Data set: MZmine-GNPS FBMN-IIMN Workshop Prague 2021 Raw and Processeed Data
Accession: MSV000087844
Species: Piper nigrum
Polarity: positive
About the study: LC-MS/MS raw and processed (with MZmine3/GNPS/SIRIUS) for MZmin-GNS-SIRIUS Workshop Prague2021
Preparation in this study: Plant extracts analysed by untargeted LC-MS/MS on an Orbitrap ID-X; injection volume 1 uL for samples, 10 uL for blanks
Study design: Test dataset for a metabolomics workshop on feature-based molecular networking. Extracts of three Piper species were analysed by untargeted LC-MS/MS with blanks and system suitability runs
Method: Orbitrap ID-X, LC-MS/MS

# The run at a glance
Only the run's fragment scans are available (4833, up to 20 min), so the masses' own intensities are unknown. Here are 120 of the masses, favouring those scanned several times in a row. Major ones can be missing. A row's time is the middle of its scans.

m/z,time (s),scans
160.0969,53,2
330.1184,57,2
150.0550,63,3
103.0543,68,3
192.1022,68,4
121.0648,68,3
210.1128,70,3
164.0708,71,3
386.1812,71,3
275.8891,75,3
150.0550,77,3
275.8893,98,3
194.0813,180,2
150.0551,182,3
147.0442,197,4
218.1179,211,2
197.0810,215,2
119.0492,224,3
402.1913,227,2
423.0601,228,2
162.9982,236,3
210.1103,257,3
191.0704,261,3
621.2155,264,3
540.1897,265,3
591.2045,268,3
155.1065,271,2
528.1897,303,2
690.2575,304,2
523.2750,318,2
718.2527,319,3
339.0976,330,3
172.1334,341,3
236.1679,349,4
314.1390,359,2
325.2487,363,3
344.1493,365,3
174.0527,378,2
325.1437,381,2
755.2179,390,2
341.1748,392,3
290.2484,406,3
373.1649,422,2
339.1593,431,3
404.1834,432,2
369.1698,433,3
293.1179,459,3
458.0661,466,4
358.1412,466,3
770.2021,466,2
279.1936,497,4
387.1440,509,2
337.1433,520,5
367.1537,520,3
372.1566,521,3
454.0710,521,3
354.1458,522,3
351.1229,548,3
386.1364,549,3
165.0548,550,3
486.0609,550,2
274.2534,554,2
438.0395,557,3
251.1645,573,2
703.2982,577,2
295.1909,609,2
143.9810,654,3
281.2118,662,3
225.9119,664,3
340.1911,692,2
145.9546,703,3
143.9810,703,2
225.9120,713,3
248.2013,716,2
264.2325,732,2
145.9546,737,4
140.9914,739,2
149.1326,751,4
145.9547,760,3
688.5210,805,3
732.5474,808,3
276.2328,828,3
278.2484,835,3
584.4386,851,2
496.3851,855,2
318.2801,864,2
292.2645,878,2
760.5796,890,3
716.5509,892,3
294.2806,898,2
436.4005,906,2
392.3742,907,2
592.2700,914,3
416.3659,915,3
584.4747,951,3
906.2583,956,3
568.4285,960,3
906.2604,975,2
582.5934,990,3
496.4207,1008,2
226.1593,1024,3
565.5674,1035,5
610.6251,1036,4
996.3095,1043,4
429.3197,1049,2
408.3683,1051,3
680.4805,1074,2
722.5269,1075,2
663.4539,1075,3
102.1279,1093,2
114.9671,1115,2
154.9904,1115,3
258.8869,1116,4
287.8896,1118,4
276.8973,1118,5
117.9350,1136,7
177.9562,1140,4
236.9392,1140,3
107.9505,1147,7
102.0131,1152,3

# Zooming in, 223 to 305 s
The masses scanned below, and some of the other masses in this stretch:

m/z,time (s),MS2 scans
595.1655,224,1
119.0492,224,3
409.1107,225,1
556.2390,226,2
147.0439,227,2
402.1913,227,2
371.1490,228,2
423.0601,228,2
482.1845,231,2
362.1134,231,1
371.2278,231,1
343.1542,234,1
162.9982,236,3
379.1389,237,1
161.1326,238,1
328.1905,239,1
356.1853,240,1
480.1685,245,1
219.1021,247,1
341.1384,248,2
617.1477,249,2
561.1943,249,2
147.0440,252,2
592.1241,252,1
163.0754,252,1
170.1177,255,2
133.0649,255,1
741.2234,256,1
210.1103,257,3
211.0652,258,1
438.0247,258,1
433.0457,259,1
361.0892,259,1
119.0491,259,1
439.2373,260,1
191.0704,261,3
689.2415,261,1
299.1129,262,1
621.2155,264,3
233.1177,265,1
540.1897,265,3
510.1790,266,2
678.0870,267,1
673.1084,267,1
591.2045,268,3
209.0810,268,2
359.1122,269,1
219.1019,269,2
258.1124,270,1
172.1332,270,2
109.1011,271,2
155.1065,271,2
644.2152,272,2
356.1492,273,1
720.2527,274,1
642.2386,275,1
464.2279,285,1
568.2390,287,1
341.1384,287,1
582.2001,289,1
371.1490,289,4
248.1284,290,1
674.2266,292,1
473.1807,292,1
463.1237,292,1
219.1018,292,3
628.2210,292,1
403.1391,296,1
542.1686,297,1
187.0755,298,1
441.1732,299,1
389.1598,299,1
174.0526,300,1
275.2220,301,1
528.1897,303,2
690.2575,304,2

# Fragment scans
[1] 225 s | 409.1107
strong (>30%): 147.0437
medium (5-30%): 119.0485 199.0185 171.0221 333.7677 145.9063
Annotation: Formula candidates: C26H18ClN2O+, score 0.15; C14H21N2O12+, score 0.08.

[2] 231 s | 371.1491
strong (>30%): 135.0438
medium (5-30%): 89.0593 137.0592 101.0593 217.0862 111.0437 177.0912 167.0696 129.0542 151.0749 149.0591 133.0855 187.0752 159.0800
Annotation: Composition C21H23O6+; not identified further. Confidence 0.99.
Peak formulas, by exact mass: 101.0593: C5H9O2+ | 111.0437: C6H7O2+ | 129.0542: C6H9O3+ | 135.0438: C8H7O2+ | 137.0592: C8H9O2+ | 149.0591: C9H9O2+ | 151.0749: C9H11O2+ | 159.0800: C11H11O+ | 167.0696: C9H11O3+ | 177.0912: C11H13O2+ | 187.0752: C12H11O2+ | 217.0862: C13H13O3+

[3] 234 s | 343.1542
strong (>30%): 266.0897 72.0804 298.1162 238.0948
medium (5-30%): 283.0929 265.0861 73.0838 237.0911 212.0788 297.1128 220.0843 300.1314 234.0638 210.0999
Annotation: C20H23O5+; most likely C20H22O5 as [M+H]+. No structure assigned. Some main peaks are unassigned, so the spectrum may be mixed.

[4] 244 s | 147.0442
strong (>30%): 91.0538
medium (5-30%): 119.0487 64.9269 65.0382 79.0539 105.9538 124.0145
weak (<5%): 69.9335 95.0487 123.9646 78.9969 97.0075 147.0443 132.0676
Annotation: Composition C9H7O2+; not identified further. Confidence 1.00.
Peak formulas, by exact mass: 65.0382: C5H5+ | 91.0538: C7H7+ | 119.0487: C8H7O+ | 147.0443: precursor

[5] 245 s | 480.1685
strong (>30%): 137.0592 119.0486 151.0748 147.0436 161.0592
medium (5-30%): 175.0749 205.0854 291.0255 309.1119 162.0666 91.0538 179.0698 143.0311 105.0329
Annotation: C23H30NO8S+; most likely C23H29NO8S as [M+H]+. No structure assigned. Confidence 0.78.
Chance of each structure for C23H29NO8S [M+H]+: COc1cc(C(SCC(N)C(=O)O)C(CO)Oc2ccc(C=CCO)cc2OC)ccc1O (in silico), p=0.16 | other, p=0.84
Peak formulas, by exact mass: 91.0538: C7H7+ | 105.0329: C7H5O+ | 119.0486: C8H7O+ | 137.0592: C8H9O2+ | 147.0436: C9H7O2+ | 151.0748: C9H11O2+ | 161.0592: C10H9O2+ | 162.0666: C10H10O2+• | 175.0749: C11H11O2+ | 179.0698: C10H11O3+ | 205.0854: C12H13O3+ | 309.1119: C19H17O4+

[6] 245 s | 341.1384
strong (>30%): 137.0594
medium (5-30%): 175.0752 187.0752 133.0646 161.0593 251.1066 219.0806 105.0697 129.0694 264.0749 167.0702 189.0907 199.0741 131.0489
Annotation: Composition C20H21O5+; not identified further. Confidence 1.00.
Peak formulas, by exact mass: 105.0697: C8H9+ | 129.0694: C10H9+ | 131.0489: C9H7O+ | 133.0646: C9H9O+ | 137.0594: C8H9O2+ | 161.0593: C10H9O2+ | 167.0702: C9H11O3+ | 175.0752: C11H11O2+ | 187.0752: C12H11O2+ | 189.0907: C12H13O2+ | 199.0741: C13H11O2+ | 219.0806: C16H11O+ | 251.1066: C17H15O2+

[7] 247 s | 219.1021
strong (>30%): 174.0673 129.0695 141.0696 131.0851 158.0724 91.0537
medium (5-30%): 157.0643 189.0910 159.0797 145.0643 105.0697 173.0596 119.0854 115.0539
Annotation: Composition C13H15O3+; not identified further. Confidence 1.00.
Peak formulas, by exact mass: 91.0537: C7H7+ | 105.0697: C8H9+ | 115.0539: C9H7+ | 119.0854: C9H11+ | 129.0695: C10H9+ | 131.0851: C10H11+ | 141.0696: C11H9+ | 145.0643: C10H9O+ | 157.0643: C11H9O+ | 158.0724: C11H10O+• | 159.0797: C11H11O+ | 173.0596: C11H9O2+ | 174.0673: C11H10O2+• | 189.0910: C12H13O2+

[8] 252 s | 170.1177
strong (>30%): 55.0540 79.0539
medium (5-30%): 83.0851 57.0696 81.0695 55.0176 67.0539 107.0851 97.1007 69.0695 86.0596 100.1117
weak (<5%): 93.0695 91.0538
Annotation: Composition C9H16NO2+; not identified further. Confidence 0.99.
Peak formulas, by exact mass: 55.0176: C3H3O+ | 55.0540: C4H7+ | 57.0696: C4H9+ | 67.0539: C5H7+ | 69.0695: C5H9+ | 79.0539: C6H7+ | 81.0695: C6H9+ | 83.0851: C6H11+ | 86.0596: C4H8NO+ | 91.0538: C7H7+ | 93.0695: C7H9+ | 97.1007: C7H13+ | 100.1117: C6H14N+ | 107.0851: C8H11+

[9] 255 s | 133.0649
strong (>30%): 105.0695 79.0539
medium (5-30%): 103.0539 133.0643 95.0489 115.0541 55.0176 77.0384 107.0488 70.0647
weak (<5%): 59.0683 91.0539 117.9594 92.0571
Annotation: Composition C9H9O+; not identified further. Confidence 1.00.
Peak formulas, by exact mass: 55.0176: C3H3O+ | 77.0384: C6H5+ | 79.0539: C6H7+ | 95.0489: C6H7O+ | 103.0539: C8H7+ | 105.0695: C8H9+ | 107.0488: C7H7O+ | 115.0541: C9H7+ | 133.0643: precursor

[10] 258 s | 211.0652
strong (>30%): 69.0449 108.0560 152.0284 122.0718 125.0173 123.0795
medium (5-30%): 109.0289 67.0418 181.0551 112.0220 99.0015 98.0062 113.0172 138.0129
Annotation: Formula candidates: C8H11N4OS+, score 0.78. If C8H11N4OS+: assigned product ions: 125.0173 C5H5N2S+, 122.0718 C6H8N3+, 113.0172 C4H5N2S+, 112.0220 C5H6NS+, 108.0560 C5H6N3+, 99.0015 C3H3N2S+, 98.0062 C4H4NS+, 69.0449 C3H5N2+. Losses from the precursor: CH2O to 181.0551.

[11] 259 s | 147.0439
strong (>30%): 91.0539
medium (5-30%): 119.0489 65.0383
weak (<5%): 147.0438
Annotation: Composition C9H7O2+; not identified further. Possibly formed in the source. Confidence 1.00.
Peak formulas, by exact mass: 65.0383: C5H5+ | 91.0539: C7H7+ | 119.0489: C8H7O+ | 147.0438: precursor

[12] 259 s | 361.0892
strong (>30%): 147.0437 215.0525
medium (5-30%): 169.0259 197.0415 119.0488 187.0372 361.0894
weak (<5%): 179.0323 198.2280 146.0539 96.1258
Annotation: Formula C16H18O8, ion [M+Na]+. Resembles 1,3,4-trihydroxy-5-[(E)-3-(4-hydroxyphenyl)prop-2-enoyl]oxycyclohexane-1-carboxylic acid (O=C(C=Cc1ccc(O)cc1)OC1CC(O)(C(=O)O)CC(O)C1O) but not peak for peak; possibly an isomer.
Peak formulas, by exact mass: 119.0488: C8H7O+ | 147.0437: C9H7O2+ | 169.0259: C9H6NaO2+ | 197.0415: C7H10NaO5+ | 215.0525: C7H12NaO6+ | 361.0894: precursor

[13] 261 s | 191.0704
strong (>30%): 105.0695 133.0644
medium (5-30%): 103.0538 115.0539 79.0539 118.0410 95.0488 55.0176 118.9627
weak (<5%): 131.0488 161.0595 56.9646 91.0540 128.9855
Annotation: Composition C11H11O3+; not identified further. Confidence 1.00.
Peak formulas, by exact mass: 55.0176: C3H3O+ | 79.0539: C6H7+ | 95.0488: C6H7O+ | 103.0538: C8H7+ | 105.0695: C8H9+ | 115.0539: C9H7+ | 118.0410: C8H6O+• | 131.0488: C9H7O+ | 133.0644: C9H9O+ | 161.0595: C10H9O2+

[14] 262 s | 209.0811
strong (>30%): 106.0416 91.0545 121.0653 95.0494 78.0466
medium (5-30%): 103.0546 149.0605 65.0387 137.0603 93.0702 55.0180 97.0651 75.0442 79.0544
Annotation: C11H13O4+; most likely C11H12O4 as [M+H]+. No structure assigned. Confidence 0.72.
Chance of each structure for C11H12O4 [M+H]+: Sinapaldehyde, COc1cc(C=CC=O)cc(OC)c1O, p=0.17 | other, p=0.83
Peak formulas, by exact mass: 55.0180: C3H3O+ | 65.0387: C5H5+ | 75.0442: C3H7O2+ | 78.0466: C6H6+• | 79.0544: C6H7+ | 91.0545: C7H7+ | 93.0702: C7H9+ | 95.0494: C6H7O+ | 97.0651: C6H9O+ | 103.0546: C8H7+ | 106.0416: C7H6O+• | 121.0653: C8H9O+ | 137.0603: C8H9O2+

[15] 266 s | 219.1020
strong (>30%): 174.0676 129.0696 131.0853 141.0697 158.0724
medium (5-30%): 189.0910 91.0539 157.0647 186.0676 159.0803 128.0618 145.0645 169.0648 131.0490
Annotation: Composition C13H15O3+; not identified further. Confidence 1.00.
Peak formulas, by exact mass: 91.0539: C7H7+ | 128.0618: C10H8+• | 129.0696: C10H9+ | 131.0490: C9H7O+ | 131.0853: C10H11+ | 141.0697: C11H9+ | 145.0645: C10H9O+ | 157.0647: C11H9O+ | 158.0724: C11H10O+• | 159.0803: C11H11O+ | 169.0648: C12H9O+ | 174.0676: C11H10O2+• | 186.0676: C12H10O2+• | 189.0910: C12H13O2+

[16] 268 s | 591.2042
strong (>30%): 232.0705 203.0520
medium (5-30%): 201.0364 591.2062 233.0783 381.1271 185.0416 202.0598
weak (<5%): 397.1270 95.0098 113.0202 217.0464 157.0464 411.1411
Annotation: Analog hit: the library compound | COc1ccc(C(OC2OC(CO)C(O)C(O)C2O)C(CO)Oc2ccc(C=CCO)cc2OC)cc1O | [M+Na]+ | delta +30.0106 | +CH2O. 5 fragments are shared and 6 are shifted. So [M+Na]+ of C27H36O13. The scaffold is a hypothesis.
Peak formulas, by exact mass: 113.0202: C3H6NaO3+ | 185.0416: C6H10NaO5+ | 201.0364: C6H10NaO6+ | 203.0520: C6H12NaO6+ | 232.0705: C11H13NaO4+• | 411.1411: C21H24NaO7+ | 591.2062: precursor

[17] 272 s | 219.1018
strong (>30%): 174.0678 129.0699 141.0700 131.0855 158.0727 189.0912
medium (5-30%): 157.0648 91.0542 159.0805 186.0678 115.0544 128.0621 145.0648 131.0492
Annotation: Composition C13H15O3+; not identified further. Confidence 1.00.
Peak formulas, by exact mass: 91.0542: C7H7+ | 115.0544: C9H7+ | 128.0621: C10H8+• | 129.0699: C10H9+ | 131.0492: C9H7O+ | 131.0855: C10H11+ | 141.0700: C11H9+ | 145.0648: C10H9O+ | 157.0648: C11H9O+ | 158.0727: C11H10O+• | 159.0805: C11H11O+ | 174.0678: C11H10O2+• | 186.0678: C12H10O2+• | 189.0912: C12H13O2+

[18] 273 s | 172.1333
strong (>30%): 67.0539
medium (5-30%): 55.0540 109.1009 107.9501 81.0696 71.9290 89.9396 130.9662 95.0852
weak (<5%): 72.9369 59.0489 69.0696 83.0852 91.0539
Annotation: Composition C9H18NO2+; not identified further. Confidence 0.99.
Peak formulas, by exact mass: 55.0540: C4H7+ | 59.0489: C3H7O+ | 67.0539: C5H7+ | 81.0696: C6H9+ | 95.0852: C7H11+ | 109.1009: C8H13+

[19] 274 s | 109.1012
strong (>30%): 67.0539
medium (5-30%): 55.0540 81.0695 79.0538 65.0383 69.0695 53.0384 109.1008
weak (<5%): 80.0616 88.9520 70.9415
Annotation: Composition C8H13+; not identified further. Confidence 1.00.
Peak formulas, by exact mass: 53.0384: C4H5+ | 55.0540: C4H7+ | 65.0383: C5H5+ | 67.0539: C5H7+ | 69.0695: C5H9+ | 79.0538: C6H7+ | 81.0695: C6H9+ | 109.1008: precursor

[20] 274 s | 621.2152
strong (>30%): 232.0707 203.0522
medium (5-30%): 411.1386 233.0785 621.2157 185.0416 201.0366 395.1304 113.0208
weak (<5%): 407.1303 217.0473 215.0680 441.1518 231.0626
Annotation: C28H38NaO14+; most likely C28H38O14 as [M+Na]+. No structure assigned. Confidence 0.99.
Chance of each structure for C28H38O14 [M+Na]+: COc1cc(C(OC2OC(CO)C(O)C(O)C2O)C(CO)Oc2c(OC)cc(C=CCO)cc2OC)cc(OC)c1O, p=0.49 | COc1cc(C(O)C(COC2OC(CO)C(O)C(O)C2O)Oc2c(OC)cc(CC=CO)cc2OC)cc(OC)c1O, p=0.10 | COc1cc(C(O)C(COC2C(O)OC(CO)C(O)C2O)Oc2c(OC)cc(C=CCO)cc2OC)cc(OC)c1O, p=0.04 | other, p=0.37
Peak formulas, by exact mass: 113.0208: C3H6NaO3+ | 185.0416: C6H10NaO5+ | 201.0366: C6H10NaO6+ | 203.0522: C6H12NaO6+ | 215.0680: C11H12NaO3+ | 217.0473: C10H10NaO4+ | 231.0626: C11H12NaO4+ | 232.0707: C11H13NaO4+• | 233.0785: C11H14NaO4+ | 395.1304: C17H24NaO9+ | 407.1303: C18H24NaO9+ | 441.1518: C22H26NaO8+ | 621.2157: precursor

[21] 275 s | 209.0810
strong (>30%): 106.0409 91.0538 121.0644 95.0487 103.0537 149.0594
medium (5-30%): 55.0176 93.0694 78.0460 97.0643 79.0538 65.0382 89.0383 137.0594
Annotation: Composition C11H13O4+; not identified further. Confidence 1.00.
Peak formulas, by exact mass: 55.0176: C3H3O+ | 65.0382: C5H5+ | 78.0460: C6H6+• | 79.0538: C6H7+ | 89.0383: C7H5+ | 91.0538: C7H7+ | 93.0694: C7H9+ | 95.0487: C6H7O+ | 97.0643: C6H9O+ | 103.0537: C8H7+ | 106.0409: C7H6O+• | 121.0644: C8H9O+ | 137.0594: C8H9O2+ | 149.0594: C9H9O2+

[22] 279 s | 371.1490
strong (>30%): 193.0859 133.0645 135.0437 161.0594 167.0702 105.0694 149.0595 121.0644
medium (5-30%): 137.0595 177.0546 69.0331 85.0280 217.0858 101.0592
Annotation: Composition C21H23O6+; not identified further. Confidence 0.95.
Peak formulas, by exact mass: 69.0331: C4H5O+ | 85.0280: C4H5O2+ | 101.0592: C5H9O2+ | 105.0694: C8H9+ | 121.0644: C8H9O+ | 133.0645: C9H9O+ | 135.0437: C8H7O2+ | 137.0595: C8H9O2+ | 149.0595: C9H9O2+ | 161.0594: C10H9O2+ | 167.0702: C9H11O3+ | 177.0546: C10H9O3+ | 193.0859: C11H13O3+ | 217.0858: C13H13O3+

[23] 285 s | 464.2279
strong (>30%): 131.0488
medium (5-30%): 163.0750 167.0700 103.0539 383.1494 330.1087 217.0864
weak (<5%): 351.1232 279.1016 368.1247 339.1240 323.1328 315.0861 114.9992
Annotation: C24H34NO8+; most likely C24H30O8 as [M+NH4]+. No structure assigned. Confidence 0.89.
Peak formulas, by exact mass: 103.0539: C8H7+ | 131.0488: C9H7O+ | 163.0750: C10H11O2+ | 167.0700: C9H11O3+ | 383.1494: C22H23O6+

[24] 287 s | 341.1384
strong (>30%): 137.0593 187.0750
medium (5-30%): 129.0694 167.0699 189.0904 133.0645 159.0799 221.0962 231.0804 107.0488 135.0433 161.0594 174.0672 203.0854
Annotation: Composition C20H21O5+; not identified further. Confidence 1.00.
Peak formulas, by exact mass: 107.0488: C7H7O+ | 129.0694: C10H9+ | 133.0645: C9H9O+ | 135.0433: C8H7O2+ | 137.0593: C8H9O2+ | 159.0799: C11H11O+ | 161.0594: C10H9O2+ | 167.0699: C9H11O3+ | 174.0672: C11H10O2+• | 187.0750: C12H11O2+ | 189.0904: C12H13O2+ | 203.0854: C16H11+ | 221.0962: C16H13O+ | 231.0804: C17H11O+

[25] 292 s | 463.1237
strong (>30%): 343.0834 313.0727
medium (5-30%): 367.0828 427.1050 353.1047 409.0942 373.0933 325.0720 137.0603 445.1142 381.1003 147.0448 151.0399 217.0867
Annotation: Composition C22H23O11+; not identified further. This scan alone may not settle the call.

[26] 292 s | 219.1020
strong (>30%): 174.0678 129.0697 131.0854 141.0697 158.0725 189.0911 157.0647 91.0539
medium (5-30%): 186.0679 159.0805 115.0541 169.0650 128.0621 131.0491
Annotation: Composition C13H15O3+; not identified further. Confidence 1.00.
Peak formulas, by exact mass: 91.0539: C7H7+ | 115.0541: C9H7+ | 128.0621: C10H8+• | 129.0697: C10H9+ | 131.0491: C9H7O+ | 131.0854: C10H11+ | 141.0697: C11H9+ | 157.0647: C11H9O+ | 158.0725: C11H10O+• | 159.0805: C11H11O+ | 169.0650: C12H9O+ | 174.0678: C11H10O2+• | 186.0679: C12H10O2+• | 189.0911: C12H13O2+

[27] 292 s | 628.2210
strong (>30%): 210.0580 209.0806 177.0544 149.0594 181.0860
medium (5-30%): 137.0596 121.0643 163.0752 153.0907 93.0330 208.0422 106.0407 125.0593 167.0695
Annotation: Formula candidates: C32H38NO10S+, score 0.46. By mass alone: 137.0596 C8H9O2+, 125.0593 C7H9O2+, 121.0643 C8H9O+, 93.0330 C6H5O+.

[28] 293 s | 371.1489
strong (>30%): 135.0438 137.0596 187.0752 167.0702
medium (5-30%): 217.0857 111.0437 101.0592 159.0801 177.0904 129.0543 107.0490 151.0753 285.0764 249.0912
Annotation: Composition C21H23O6+; not identified further. Confidence 0.99.
Chance of each structure for C21H22O6 [M+H]+: Kusunokinin, COc1ccc(CC2COC(=O)C2Cc2ccc3c(c2)OCO3)cc1OC, p=0.27 | Planinin, COc1ccc(C2OCC3C(c4ccc5c(c4)OCO5)OCC23)cc1OC, p=0.15 | other, p=0.58
Peak formulas, by exact mass: 101.0592: C5H9O2+ | 107.0490: C7H7O+ | 111.0437: C6H7O2+ | 129.0543: C6H9O3+ | 135.0438: C8H7O2+ | 137.0596: C8H9O2+ | 151.0753: C9H11O2+ | 159.0801: C11H11O+ | 167.0702: C9H11O3+ | 177.0904: C11H13O2+ | 187.0752: C12H11O2+ | 217.0857: C13H13O3+ | 249.0912: C17H13O2+

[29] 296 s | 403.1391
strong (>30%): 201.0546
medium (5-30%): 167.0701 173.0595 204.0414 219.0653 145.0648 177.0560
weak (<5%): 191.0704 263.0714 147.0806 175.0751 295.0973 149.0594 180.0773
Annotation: Tentative composition C21H23O8+. Confidence 0.80.
Peak formulas, by exact mass: 145.0648: C10H9O+ | 147.0806: C10H11O+ | 167.0701: C9H11O3+ | 173.0595: C11H9O2+ | 175.0751: C11H11O2+ | 191.0704: C11H11O3+ | 201.0546: C12H9O3+ | 204.0414: C11H8O4+• | 219.0653: C12H11O4+

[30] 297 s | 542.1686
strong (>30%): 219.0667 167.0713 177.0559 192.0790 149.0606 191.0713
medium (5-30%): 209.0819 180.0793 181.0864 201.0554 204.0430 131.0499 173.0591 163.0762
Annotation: Unknown.

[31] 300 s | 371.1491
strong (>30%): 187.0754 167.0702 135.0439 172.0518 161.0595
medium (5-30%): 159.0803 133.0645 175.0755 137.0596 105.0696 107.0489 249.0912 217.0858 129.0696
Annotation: Tentative composition C21H23O6+. Confidence 0.78.
Peak formulas, by exact mass: 105.0696: C8H9+ | 107.0489: C7H7O+ | 129.0696: C10H9+ | 133.0645: C9H9O+ | 135.0439: C8H7O2+ | 137.0596: C8H9O2+ | 159.0803: C11H11O+ | 161.0595: C10H9O2+ | 167.0702: C9H11O3+ | 172.0518: C11H8O2+• | 175.0755: C11H11O2+ | 187.0754: C12H11O2+ | 217.0858: C13H13O3+ | 249.0912: C17H13O2+

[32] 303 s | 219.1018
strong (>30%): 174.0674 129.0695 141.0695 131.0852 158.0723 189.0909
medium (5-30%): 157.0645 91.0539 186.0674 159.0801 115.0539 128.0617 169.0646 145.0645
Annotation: Composition C13H15O3+; not identified further. Confidence 1.00.
Peak formulas, by exact mass: 91.0539: C7H7+ | 115.0539: C9H7+ | 128.0617: C10H8+• | 129.0695: C10H9+ | 131.0852: C10H11+ | 141.0695: C11H9+ | 145.0645: C10H9O+ | 157.0645: C11H9O+ | 158.0723: C11H10O+• | 159.0801: C11H11O+ | 169.0646: C12H9O+ | 174.0674: C11H10O2+• | 186.0674: C12H10O2+• | 189.0909: C12H13O2+

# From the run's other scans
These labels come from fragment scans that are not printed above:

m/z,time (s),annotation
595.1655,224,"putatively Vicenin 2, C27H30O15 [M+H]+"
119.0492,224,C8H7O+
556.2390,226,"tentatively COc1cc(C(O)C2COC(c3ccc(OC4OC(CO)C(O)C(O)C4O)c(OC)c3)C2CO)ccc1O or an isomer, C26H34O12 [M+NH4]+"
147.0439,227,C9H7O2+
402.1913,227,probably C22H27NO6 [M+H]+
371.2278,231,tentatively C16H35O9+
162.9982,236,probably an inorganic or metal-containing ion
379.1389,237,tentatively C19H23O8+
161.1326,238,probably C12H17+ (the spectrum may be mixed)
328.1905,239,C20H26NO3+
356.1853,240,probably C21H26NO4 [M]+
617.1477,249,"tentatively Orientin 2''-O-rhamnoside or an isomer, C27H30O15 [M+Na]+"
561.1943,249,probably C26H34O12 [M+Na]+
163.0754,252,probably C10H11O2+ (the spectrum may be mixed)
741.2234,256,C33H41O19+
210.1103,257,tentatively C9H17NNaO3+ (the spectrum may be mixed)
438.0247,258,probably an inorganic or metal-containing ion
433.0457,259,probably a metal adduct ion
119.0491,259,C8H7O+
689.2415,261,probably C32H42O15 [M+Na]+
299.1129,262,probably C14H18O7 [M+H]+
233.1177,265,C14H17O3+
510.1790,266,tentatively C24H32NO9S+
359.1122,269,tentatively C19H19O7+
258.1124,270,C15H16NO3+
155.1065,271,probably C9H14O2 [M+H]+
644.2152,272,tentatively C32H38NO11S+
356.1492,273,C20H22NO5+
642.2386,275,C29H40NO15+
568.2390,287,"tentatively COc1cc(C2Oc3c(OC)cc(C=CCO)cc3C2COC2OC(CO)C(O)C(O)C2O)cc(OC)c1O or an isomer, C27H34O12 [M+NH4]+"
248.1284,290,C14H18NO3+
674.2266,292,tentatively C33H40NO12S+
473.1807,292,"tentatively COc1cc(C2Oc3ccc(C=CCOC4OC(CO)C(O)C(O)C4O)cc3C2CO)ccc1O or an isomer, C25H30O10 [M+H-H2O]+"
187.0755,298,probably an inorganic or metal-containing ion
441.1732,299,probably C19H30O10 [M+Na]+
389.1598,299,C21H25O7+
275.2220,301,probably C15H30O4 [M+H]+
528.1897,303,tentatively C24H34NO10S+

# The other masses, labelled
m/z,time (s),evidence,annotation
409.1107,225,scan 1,unassigned
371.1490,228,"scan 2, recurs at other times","C21H23O6+ (perhaps background, or a peak's tail)"
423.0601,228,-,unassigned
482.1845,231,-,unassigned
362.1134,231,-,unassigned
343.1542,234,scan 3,probably C20H22O5 [M+H]+ (the spectrum may be mixed)
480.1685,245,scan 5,probably C23H29NO8S [M+H]+
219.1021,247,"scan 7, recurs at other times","C13H15O3+ (perhaps background, or a peak's tail)"
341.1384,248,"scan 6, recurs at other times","C20H21O5+ (perhaps background, or a peak's tail)"
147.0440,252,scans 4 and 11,C9H7O2+
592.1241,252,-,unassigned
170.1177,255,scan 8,C9H16NO2+
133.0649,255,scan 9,C9H9O+
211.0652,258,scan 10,unassigned
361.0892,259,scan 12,"tentatively 1,3,4-trihydroxy-5-[(E)-3-(4-hydroxyphenyl)prop-2-enoyl]oxycyclohexane-1-carboxylic acid or an isomer, C16H18O8 [M+Na]+"
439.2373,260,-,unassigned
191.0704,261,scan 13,C11H11O3+
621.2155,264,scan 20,probably C28H38O14 [M+Na]+
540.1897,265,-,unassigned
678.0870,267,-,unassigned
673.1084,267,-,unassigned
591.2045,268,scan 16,probably C27H36O13 [M+Na]+
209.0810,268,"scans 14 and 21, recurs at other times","probably C11H12O4 [M+H]+ (perhaps background, or a peak's tail)"
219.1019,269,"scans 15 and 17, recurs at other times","C13H15O3+ (perhaps background, or a peak's tail)"
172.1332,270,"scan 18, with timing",probably [M+NH4]+ of the molecule that gives 155.1065 (C9H14O2)
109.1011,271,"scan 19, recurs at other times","C8H13+ (perhaps background, or a peak's tail)"
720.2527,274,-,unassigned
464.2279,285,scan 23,probably C24H30O8 [M+NH4]+
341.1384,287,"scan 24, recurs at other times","C20H21O5+ (perhaps background, or a peak's tail)"
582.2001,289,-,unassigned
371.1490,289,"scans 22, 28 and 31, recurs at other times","C21H23O6+ (perhaps background, or a peak's tail)"
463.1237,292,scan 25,probably C22H23O11+
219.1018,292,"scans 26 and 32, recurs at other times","C13H15O3+ (perhaps background, or a peak's tail)"
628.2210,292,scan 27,unassigned
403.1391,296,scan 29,tentatively C21H23O8+
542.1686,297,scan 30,unassigned
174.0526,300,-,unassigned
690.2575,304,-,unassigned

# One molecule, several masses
- At 271 s, 2 masses probably come from one molecule, C9H14O2: 155.1065 [M+H]+ and 172.1332 [M+NH4]+.